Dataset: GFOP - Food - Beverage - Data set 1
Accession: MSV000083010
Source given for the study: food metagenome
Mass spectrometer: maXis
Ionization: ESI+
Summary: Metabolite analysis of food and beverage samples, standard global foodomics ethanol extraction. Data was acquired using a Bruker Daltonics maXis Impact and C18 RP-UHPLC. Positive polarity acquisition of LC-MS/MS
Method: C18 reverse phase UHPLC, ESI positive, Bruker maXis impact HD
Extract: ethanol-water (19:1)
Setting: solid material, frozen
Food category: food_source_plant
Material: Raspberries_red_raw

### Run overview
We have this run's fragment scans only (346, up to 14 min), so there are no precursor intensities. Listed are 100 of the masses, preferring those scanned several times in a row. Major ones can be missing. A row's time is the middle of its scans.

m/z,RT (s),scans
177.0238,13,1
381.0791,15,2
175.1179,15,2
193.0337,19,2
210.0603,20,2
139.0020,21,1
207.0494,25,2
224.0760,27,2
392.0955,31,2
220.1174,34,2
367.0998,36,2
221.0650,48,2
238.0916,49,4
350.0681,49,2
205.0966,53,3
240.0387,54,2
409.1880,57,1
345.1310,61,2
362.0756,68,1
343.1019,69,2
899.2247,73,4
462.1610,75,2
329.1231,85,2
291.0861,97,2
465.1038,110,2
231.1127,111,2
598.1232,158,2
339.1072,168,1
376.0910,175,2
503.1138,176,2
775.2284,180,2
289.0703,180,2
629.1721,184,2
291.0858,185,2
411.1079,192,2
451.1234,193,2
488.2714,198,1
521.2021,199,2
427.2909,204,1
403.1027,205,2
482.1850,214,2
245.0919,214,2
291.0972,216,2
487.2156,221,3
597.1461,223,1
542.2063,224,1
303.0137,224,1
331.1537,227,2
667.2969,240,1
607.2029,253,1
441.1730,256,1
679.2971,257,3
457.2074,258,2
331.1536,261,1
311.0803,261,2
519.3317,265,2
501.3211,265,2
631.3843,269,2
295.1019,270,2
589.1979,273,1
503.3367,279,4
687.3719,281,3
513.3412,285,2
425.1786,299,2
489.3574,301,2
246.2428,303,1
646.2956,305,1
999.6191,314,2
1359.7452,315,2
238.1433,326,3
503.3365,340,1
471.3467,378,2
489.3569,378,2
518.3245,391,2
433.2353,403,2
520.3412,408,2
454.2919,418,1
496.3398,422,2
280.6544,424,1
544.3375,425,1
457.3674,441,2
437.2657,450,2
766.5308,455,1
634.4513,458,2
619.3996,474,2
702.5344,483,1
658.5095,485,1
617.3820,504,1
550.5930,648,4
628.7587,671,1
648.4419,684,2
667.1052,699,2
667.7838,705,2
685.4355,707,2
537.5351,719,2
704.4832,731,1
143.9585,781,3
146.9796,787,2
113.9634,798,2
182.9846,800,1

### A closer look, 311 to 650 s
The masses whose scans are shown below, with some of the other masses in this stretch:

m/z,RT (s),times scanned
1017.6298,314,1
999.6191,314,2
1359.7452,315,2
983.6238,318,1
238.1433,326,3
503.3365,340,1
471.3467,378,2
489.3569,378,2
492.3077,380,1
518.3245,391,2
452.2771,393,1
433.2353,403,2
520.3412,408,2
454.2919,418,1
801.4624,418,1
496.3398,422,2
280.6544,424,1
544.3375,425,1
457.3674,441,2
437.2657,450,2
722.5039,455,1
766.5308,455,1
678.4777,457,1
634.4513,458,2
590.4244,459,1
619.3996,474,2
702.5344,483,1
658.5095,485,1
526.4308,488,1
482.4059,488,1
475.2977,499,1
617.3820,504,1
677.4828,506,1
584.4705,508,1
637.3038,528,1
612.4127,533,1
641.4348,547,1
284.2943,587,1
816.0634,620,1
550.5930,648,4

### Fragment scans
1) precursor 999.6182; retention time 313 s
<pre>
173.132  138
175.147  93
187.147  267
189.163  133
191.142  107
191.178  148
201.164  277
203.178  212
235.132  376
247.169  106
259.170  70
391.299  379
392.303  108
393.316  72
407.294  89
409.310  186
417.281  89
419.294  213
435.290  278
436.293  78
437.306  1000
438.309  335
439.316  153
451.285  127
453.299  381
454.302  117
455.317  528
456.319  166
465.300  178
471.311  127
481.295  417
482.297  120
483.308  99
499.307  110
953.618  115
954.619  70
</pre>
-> Losses from the precursor: CH2O2 to 953.618. Small ions: 173.132 C13H17+. Formula: undetermined. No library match.

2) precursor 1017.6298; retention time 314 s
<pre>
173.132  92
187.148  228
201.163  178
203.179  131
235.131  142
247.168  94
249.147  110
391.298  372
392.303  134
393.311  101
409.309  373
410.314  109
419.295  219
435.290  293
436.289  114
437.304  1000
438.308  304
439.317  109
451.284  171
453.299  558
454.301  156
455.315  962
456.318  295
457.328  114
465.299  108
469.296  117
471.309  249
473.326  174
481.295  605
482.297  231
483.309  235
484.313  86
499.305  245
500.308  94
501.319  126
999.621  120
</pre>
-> Losses from the precursor: H2O to 999.621. Small ions: 173.132 C13H17+. Formula: undetermined. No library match.

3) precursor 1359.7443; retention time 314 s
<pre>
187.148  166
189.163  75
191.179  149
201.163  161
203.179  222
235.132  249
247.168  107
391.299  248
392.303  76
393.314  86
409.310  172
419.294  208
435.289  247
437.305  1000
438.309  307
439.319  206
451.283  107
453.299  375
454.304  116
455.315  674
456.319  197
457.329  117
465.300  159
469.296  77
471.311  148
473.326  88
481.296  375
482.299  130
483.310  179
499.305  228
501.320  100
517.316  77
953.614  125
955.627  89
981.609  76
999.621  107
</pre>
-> [M+H]+ of C72H110O24; probably Coreanoside F1, CC1CCC2(C(=O)OC3OC(CO)C(O)C(O)C3O)CCC3(C)C(=CCC4C5(C)CC(O)C(O)C(C)(C(=O)OC6C(O)CC7(C)C(CCC8(C)C7CC=C7C9C(C(=O)OC%10OC(CO)C(O)C(O)C%10O)(CCC(C)C9(C)O)CCC78C)C6(CO)C(=O)O)C5CCC43C)C2C1(C)O or a near isomer. (p = 0.86).
Structure candidates for C72H110O24 [M+H]+, most likely first:
  0.27 Coreanoside F1, CC1CCC2(C(=O)OC3OC(CO)C(O)C(O)C3O)CCC3(C)C(=CCC4C5(C)CC(O)C(O)C(C)(C(=O)OC6C(O)CC7(C)C(CCC8(C)C7CC=C7C9C(C(=O)OC%10OC(CO)C(O)C(O)C%10O)(CCC(C)C9(C)O)CCC78C)C6(CO)C(=O)O)C5CCC43C)C2C1(C)O
  0.07 CC1(C)CCC2(C(=O)OC3OC(CO)C(O)C(O)C3O)CCC3(C)C(=CCC4C5(C)CC(O)C(O)C(C)(C(=O)OC6C(O)CC7(C)C(CCC8(C)C7CC=C7C9C(O)C(C)(C)CCC9(C(=O)OC9OC(CO)C(O)C(O)C9O)CCC78C)C6(CO)C(=O)O)C5CCC43C)C2C1O
  0.66 none of these
Peaks:
  187.148: C14H19+
  189.163: C14H21+
  191.179: C14H23+
  201.163: C15H21+
  203.179: C15H23+
  235.132: C14H19O3+
  247.168: C16H23O2+
  391.299: C28H39O+
  393.314: C28H41O+
  409.310: C28H41O2+
  419.294: C29H39O2+
  435.289: C29H39O3+
  437.305: C29H41O3+
  439.319: C29H43O3+
  451.283: C29H39O4+
  453.299: C29H41O4+
  455.315: C29H43O4+
  457.329: C29H45O4+
  465.300: C30H41O4+
  471.311: C29H43O5+
  473.326: C29H45O5+
  483.310: C30H43O5+
  499.305: C30H43O6+
  501.320: C30H45O6+
  517.316: C30H45O7+

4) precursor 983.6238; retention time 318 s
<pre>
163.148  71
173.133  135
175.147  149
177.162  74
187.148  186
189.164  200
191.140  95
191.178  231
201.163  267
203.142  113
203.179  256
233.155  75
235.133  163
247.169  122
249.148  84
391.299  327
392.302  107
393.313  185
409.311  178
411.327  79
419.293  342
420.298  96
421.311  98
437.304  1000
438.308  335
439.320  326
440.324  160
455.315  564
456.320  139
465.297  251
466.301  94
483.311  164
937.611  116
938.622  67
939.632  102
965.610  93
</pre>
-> Losses from the precursor: CO2 to 939.632. Small ions: 163.148 C12H19+. Formula: undetermined. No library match.

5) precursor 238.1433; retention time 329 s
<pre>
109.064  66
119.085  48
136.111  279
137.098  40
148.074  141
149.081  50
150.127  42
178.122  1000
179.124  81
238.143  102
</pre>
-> C13H20NO3+; most likely C13H19NO3 as [M+H]+. No structure assigned. (p = 0.86).
Peaks:
  109.064: C7H9O+
  119.085: C9H11+
  136.111: C9H14N+
  148.074: C9H10NO+
  150.127: C10H16N+
  178.122: C11H16NO+
  238.143: C13H20NO3+ (precursor)

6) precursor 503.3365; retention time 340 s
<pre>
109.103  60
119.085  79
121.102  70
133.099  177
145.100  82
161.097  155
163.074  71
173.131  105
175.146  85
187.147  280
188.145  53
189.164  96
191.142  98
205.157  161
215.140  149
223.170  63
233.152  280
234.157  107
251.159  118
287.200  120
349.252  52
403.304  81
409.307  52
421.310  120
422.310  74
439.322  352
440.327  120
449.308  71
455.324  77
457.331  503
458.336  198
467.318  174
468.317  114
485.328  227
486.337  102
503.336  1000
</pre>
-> Ion formula C30H47O6+; adduct and structure open. (p = 1.00). Likely class: Prenol lipids.
Structure candidates for C30H46O6 [M+H]+, most likely first:
  0.10 CC1CCC2(C(=O)O)CCC3(C)C(=CC(=O)C4C5(C)CC(O)C(O)C(C)(C)C5CCC43C)C2C1(C)O
  0.03 CC1(C)CCC2(C(=O)O)CCC3(C)C(=CC(=O)C4C5(C)CC(O)C(O)C(C)(C)C5CCC43C)C2C1O (in silico)
  0.87 none of these
Peaks:
  119.085: C9H11+
  121.102: C9H13+
  145.100: C11H13+
  161.097: C11H13O+
  163.074: C10H11O2+
  173.131: C13H17+
  187.147: C14H19+
  189.164: C14H21+
  191.142: C13H19O+
  205.157: C14H21O+
  223.170: C14H23O2+
  233.152: C15H21O2+
  287.200: C19H27O2+
  403.304: C22H43O6+
  409.307: C28H41O2+
  421.310: C29H41O2+
  439.322: C29H43O3+
  457.331: C29H45O4+
  467.318: C30H43O4+
  485.328: C30H45O5+
  503.336: C30H47O6+ (precursor)

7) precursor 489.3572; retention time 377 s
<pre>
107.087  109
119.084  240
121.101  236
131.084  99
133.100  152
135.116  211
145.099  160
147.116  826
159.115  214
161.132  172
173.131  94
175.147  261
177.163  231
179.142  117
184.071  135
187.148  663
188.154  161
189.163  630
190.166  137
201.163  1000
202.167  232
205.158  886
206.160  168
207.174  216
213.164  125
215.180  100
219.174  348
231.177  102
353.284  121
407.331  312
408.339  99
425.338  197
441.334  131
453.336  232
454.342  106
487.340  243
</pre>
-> Tentative: euscaphic acid (C30H48O5, [M+H]+), CC12CC(O)C(O)C(C)(C)C1CCC1(C)C2CC=C2C3C(C(=O)O)(CCC(C)C3(C)O)CCC21C, or a close isomer. (Lipids and lipid-like molecules / Prenol lipids).
Peaks:
  107.087: C8H11+
  119.084: C9H11+
  121.101: C9H13+
  133.100: C10H13+
  135.116: C10H15+
  147.116: C11H15+
  161.132: C12H17+
  173.131: C13H17+
  175.147: C13H19+
  177.163: C13H21+
  187.148: C14H19+
  189.163: C14H21+
  201.163: C15H21+
  205.158: C14H21O+
  207.174: C14H23O+
  213.164: C16H21+
  219.174: C15H23O+
  407.331: C29H43O+
  425.338: C29H45O2+

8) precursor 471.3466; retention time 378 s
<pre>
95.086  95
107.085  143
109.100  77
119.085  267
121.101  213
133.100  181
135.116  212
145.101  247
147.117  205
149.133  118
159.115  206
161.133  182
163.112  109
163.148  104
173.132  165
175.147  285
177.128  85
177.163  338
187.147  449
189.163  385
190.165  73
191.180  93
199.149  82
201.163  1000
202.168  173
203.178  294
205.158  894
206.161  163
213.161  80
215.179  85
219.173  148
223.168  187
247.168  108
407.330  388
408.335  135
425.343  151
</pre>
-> Elutes with scan 7, and together they fit one molecule, C30H48O5, as [M+H]+ there and [M+H-H2O]+ here. So this ion is probably C30H47O4+.
Peaks:
  95.086: C7H11+
  107.085: C8H11+
  109.100: C8H13+
  119.085: C9H11+
  121.101: C9H13+
  133.100: C10H13+
  135.116: C10H15+
  145.101: C11H13+
  147.117: C11H15+
  149.133: C11H17+
  159.115: C12H15+
  161.133: C12H17+
  163.112: C11H15O+
  163.148: C12H19+
  173.132: C13H17+
  175.147: C13H19+
  177.128: C12H17O+
  177.163: C13H21+
  187.147: C14H19+
  189.163: C14H21+
  191.180: C14H23+
  199.149: C15H19+
  201.163: C15H21+
  203.178: C15H23+
  205.158: C14H21O+
  215.179: C16H23+
  219.173: C15H23O+
  223.168: C14H23O2+
  247.168: C16H23O2+
  407.330: C29H43O+
  425.343: C29H45O2+

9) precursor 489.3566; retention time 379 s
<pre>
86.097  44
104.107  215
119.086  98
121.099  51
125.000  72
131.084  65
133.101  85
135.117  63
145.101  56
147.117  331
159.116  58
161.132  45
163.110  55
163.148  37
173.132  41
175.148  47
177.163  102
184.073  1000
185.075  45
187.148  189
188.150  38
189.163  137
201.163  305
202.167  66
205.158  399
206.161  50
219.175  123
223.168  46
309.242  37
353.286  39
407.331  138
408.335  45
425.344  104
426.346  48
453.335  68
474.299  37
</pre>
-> Small ions: 147.117 C11H15+, 145.101 C11H13+, 135.117 C10H15+, 133.101 C10H13+, 119.086 C9H11+, 104.107 C5H14NO+. Formula: undetermined. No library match.

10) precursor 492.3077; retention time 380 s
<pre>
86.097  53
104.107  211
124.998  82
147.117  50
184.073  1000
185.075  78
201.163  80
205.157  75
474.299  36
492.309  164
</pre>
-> lysophosphatidylcholine; LPC 16:2; C24H46NO7P; [M+H]+.
Peaks:
  86.097: C5H12N+
  104.107: C5H14NO+
  147.117: C11H15+
  184.073: C5H15NO4P+
  201.163: C15H21+
  205.157: C14H21O+
  492.309: C24H47NO7P+ (precursor)

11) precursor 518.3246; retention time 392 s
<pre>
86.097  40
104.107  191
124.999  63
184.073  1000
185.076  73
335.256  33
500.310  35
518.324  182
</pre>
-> Fragments are those of a lysophosphatidylcholine. Mass fits LPC 18:3, C26H48NO7P, as [M+H]+.
Peaks:
  104.107: C5H14NO+
  124.999: C2H6O4P+
  184.073: C5H15NO4P+
  518.324: C26H49NO7P+ (precursor)

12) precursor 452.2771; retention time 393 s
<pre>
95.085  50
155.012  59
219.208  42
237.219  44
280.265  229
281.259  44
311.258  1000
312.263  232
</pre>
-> Lipid: LPE 16:1 (C21H42NO7P, [M+H]+).
Peaks:
  95.085: C7H11+
  237.219: C16H29O+
  280.265: C18H34NO+
  311.258: C19H35O3+

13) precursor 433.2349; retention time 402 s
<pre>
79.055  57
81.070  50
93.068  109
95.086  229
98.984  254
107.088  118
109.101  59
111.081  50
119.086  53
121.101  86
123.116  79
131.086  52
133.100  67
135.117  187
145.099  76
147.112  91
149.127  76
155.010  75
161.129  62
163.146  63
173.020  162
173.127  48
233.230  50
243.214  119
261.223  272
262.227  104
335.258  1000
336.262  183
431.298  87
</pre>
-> A weak lead: LPA 18:3, C21H37O7P, [M+H]+. (p = 0.51).
Peaks:
  79.055: C6H7+
  81.070: C6H9+
  93.068: C7H9+
  95.086: C7H11+
  98.984: H4O4P+
  109.101: C8H13+
  111.081: C7H11O+
  119.086: C9H11+
  121.101: C9H13+
  123.116: C9H15+
  131.086: C10H11+
  133.100: C10H13+
  135.117: C10H15+
  155.010: C3H8O5P+
  173.020: C3H10O6P+
  261.223: C18H29O+
  335.258: C21H35O3+

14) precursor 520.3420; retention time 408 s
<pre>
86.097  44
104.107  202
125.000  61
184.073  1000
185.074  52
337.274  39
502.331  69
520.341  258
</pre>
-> lysophosphatidylcholine; LPC 18:2; C26H50NO7P; [M+H]+.
Peaks:
  86.097: C5H12N+
  104.107: C5H14NO+
  125.000: C2H6O4P+
  184.073: C5H15NO4P+
  502.331: C26H49NO6P+
  520.341: C26H51NO7P+ (precursor)

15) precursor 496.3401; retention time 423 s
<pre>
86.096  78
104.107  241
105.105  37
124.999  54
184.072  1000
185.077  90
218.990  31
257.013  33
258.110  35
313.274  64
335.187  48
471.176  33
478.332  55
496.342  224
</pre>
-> Level 3: LPC 16:0 | C24H50NO7P | [M+H]+.
Peaks:
  86.096: C5H12N+
  104.107: C5H14NO+
  124.999: C2H6O4P+
  184.072: C5H15NO4P+
  313.274: C19H37O3+
  478.332: C24H49NO6P+
  496.342: C24H51NO7P+ (precursor)

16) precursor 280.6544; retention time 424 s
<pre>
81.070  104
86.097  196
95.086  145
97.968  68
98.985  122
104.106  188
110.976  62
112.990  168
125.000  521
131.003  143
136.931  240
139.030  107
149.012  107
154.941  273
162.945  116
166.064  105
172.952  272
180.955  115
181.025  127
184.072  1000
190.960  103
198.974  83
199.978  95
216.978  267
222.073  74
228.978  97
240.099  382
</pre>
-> Reads as inorganic or metal-containing ion. A better scan would help confirm this. (p = 0.73)

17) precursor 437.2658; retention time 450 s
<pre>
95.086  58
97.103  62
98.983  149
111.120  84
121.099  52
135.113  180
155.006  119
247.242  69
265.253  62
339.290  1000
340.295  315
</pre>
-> C21H41O7P, [M+H]+: LPA 18:1 or an isomer (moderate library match). Class: lysophosphatidic acid.
Peaks:
  95.086: C7H11+
  98.983: H4O4P+
  247.242: C18H31+
  265.253: C18H33O+
  339.290: C21H39O3+

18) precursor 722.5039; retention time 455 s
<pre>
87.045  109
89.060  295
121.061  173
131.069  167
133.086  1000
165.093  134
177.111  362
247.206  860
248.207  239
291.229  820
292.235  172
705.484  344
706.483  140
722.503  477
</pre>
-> [M+NH4]+ of C37H68O12; a weak lead is CCCCCCCCCc1ccc(OCCOCCOCCOCCOCCOCCOCCOCCOCCOCCOCCO)cc1 or something close to it. (p = 0.51).
Structure candidates for C37H68O12 [M+NH4]+, most likely first:
  0.31 CCCCCCCCCc1ccc(OCCOCCOCCOCCOCCOCCOCCOCCOCCOCCOCCO)cc1
  0.07 CCCCCCC(C)(C)c1ccc(OCCOCCOCCOCCOCCOCCOCCOCCOCCOCCOCCO)cc1
  0.05 CCC(C)CCC(CC)c1ccc(OCCOCCOCCOCCOCCOCCOCCOCCOCCOCCOCCO)cc1
  0.03 CCCCCC(C)(CC)c1ccc(OCCOCCOCCOCCOCCOCCOCCOCCOCCOCCOCCO)cc1
  0.54 none of these
Peaks:
  87.045: C4H7O2+
  89.060: C4H9O2+
  131.069: C6H11O3+
  133.086: C6H13O3+
  177.111: C8H17O4+
  247.206: C17H27O+
  291.229: C19H31O2+
  722.503: C37H72NO12+ (precursor)

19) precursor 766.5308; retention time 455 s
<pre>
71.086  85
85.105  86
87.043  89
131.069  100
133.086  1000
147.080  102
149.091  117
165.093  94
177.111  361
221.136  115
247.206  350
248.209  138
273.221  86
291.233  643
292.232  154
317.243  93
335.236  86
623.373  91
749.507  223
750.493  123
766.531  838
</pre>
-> [M+NH4]+ of C39H72O13; a weak lead is CCCCCCCCCc1ccc(OCCOCCOCCOCCOCCOCCOCCOCCOCCOCCOCCOCCO)cc1 or something close to it. (p = 0.52). Likely class: Phenol ethers.
Structure candidates for C39H72O13 [M+NH4]+, most likely first:
  0.36 CCCCCCCCCc1ccc(OCCOCCOCCOCCOCCOCCOCCOCCOCCOCCOCCOCCO)cc1
  0.04 CCC(C)CCC(CC)c1ccc(OCCOCCOCCOCCOCCOCCOCCOCCOCCOCCOCCOCCO)cc1
  0.03 CCCCCCC(C)(C)c1ccc(OCCOCCOCCOCCOCCOCCOCCOCCOCCOCCOCCOCCO)cc1
  0.57 none of these
Peaks:
  71.086: C5H11+
  87.043: C4H7O2+
  131.069: C6H11O3+
  133.086: C6H13O3+
  147.080: C10H11O+
  177.111: C8H17O4+
  221.136: C10H21O5+
  247.206: C17H27O+
  273.221: C19H29O+
  291.233: C19H31O2+
  335.236: C24H31O+
  749.507: C39H73O13+
  750.493: C38H72NO13+
  766.531: C39H76NO13+ (precursor)

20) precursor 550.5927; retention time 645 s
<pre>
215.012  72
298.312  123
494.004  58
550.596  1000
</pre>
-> Best ion formula, uncertain: C37H76NO+.

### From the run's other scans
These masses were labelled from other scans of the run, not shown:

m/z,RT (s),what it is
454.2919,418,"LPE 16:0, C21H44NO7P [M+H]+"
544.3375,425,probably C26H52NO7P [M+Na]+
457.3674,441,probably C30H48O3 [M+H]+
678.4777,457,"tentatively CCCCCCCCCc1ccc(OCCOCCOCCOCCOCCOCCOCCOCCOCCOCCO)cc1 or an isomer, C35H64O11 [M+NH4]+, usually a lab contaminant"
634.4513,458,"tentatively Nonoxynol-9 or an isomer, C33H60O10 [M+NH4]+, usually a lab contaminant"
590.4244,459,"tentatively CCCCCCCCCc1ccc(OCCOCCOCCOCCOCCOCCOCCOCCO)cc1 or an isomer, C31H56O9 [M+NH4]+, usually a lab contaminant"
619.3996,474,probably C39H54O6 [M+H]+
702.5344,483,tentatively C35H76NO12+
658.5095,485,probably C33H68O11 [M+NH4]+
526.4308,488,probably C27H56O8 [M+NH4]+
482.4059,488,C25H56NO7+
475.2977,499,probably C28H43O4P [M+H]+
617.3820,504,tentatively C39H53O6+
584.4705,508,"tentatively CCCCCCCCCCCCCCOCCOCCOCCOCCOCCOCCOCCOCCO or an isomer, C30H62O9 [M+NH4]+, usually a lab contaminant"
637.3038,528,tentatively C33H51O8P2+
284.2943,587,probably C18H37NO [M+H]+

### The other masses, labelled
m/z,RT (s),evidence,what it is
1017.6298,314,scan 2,unknown
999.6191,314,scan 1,unknown
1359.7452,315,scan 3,"likely Coreanoside F1 or an isomer, C72H110O24 [M+H]+"
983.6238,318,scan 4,unknown
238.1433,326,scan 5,probably C13H19NO3 [M+H]+
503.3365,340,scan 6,C30H47O6+
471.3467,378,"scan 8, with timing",probably [M+H-H2O]+ of the molecule that gives 489.3569 (tentatively euscaphic acid or an isomer)
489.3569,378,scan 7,"tentatively euscaphic acid or an isomer, C30H48O5 [M+H]+"
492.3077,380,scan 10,"LPC 16:2, C24H46NO7P [M+H]+"
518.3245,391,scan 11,"LPC 18:3, C26H48NO7P [M+H]+"
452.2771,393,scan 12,"LPE 16:1, C21H42NO7P [M+H]+"
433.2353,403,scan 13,"tentatively LPA 18:3, C21H37O7P [M+H]+"
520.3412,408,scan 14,"LPC 18:2, C26H50NO7P [M+H]+"
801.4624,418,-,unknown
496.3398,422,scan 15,"LPC 16:0, C24H50NO7P [M+H]+"
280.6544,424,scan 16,probably an inorganic or metal-containing ion
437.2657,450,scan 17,"tentatively LPA 18:1 or an isomer, C21H41O7P [M+H]+"
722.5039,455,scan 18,"tentatively CCCCCCCCCc1ccc(OCCOCCOCCOCCOCCOCCOCCOCCOCCOCCOCCO)cc1 or an isomer, C37H68O12 [M+NH4]+, usually a lab contaminant"
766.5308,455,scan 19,"tentatively CCCCCCCCCc1ccc(OCCOCCOCCOCCOCCOCCOCCOCCOCCOCCOCCOCCO)cc1 or an isomer, C39H72O13 [M+NH4]+, usually a lab contaminant"
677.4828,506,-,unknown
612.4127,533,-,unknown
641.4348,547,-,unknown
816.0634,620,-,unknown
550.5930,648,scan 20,tentatively C37H76NO+

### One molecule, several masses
- At 378 s, 2 masses probably come from one molecule, tentatively euscaphic acid or an isomer (C30H48O5): 489.3569 [M+H]+ and 471.3467 [M+H-H2O]+.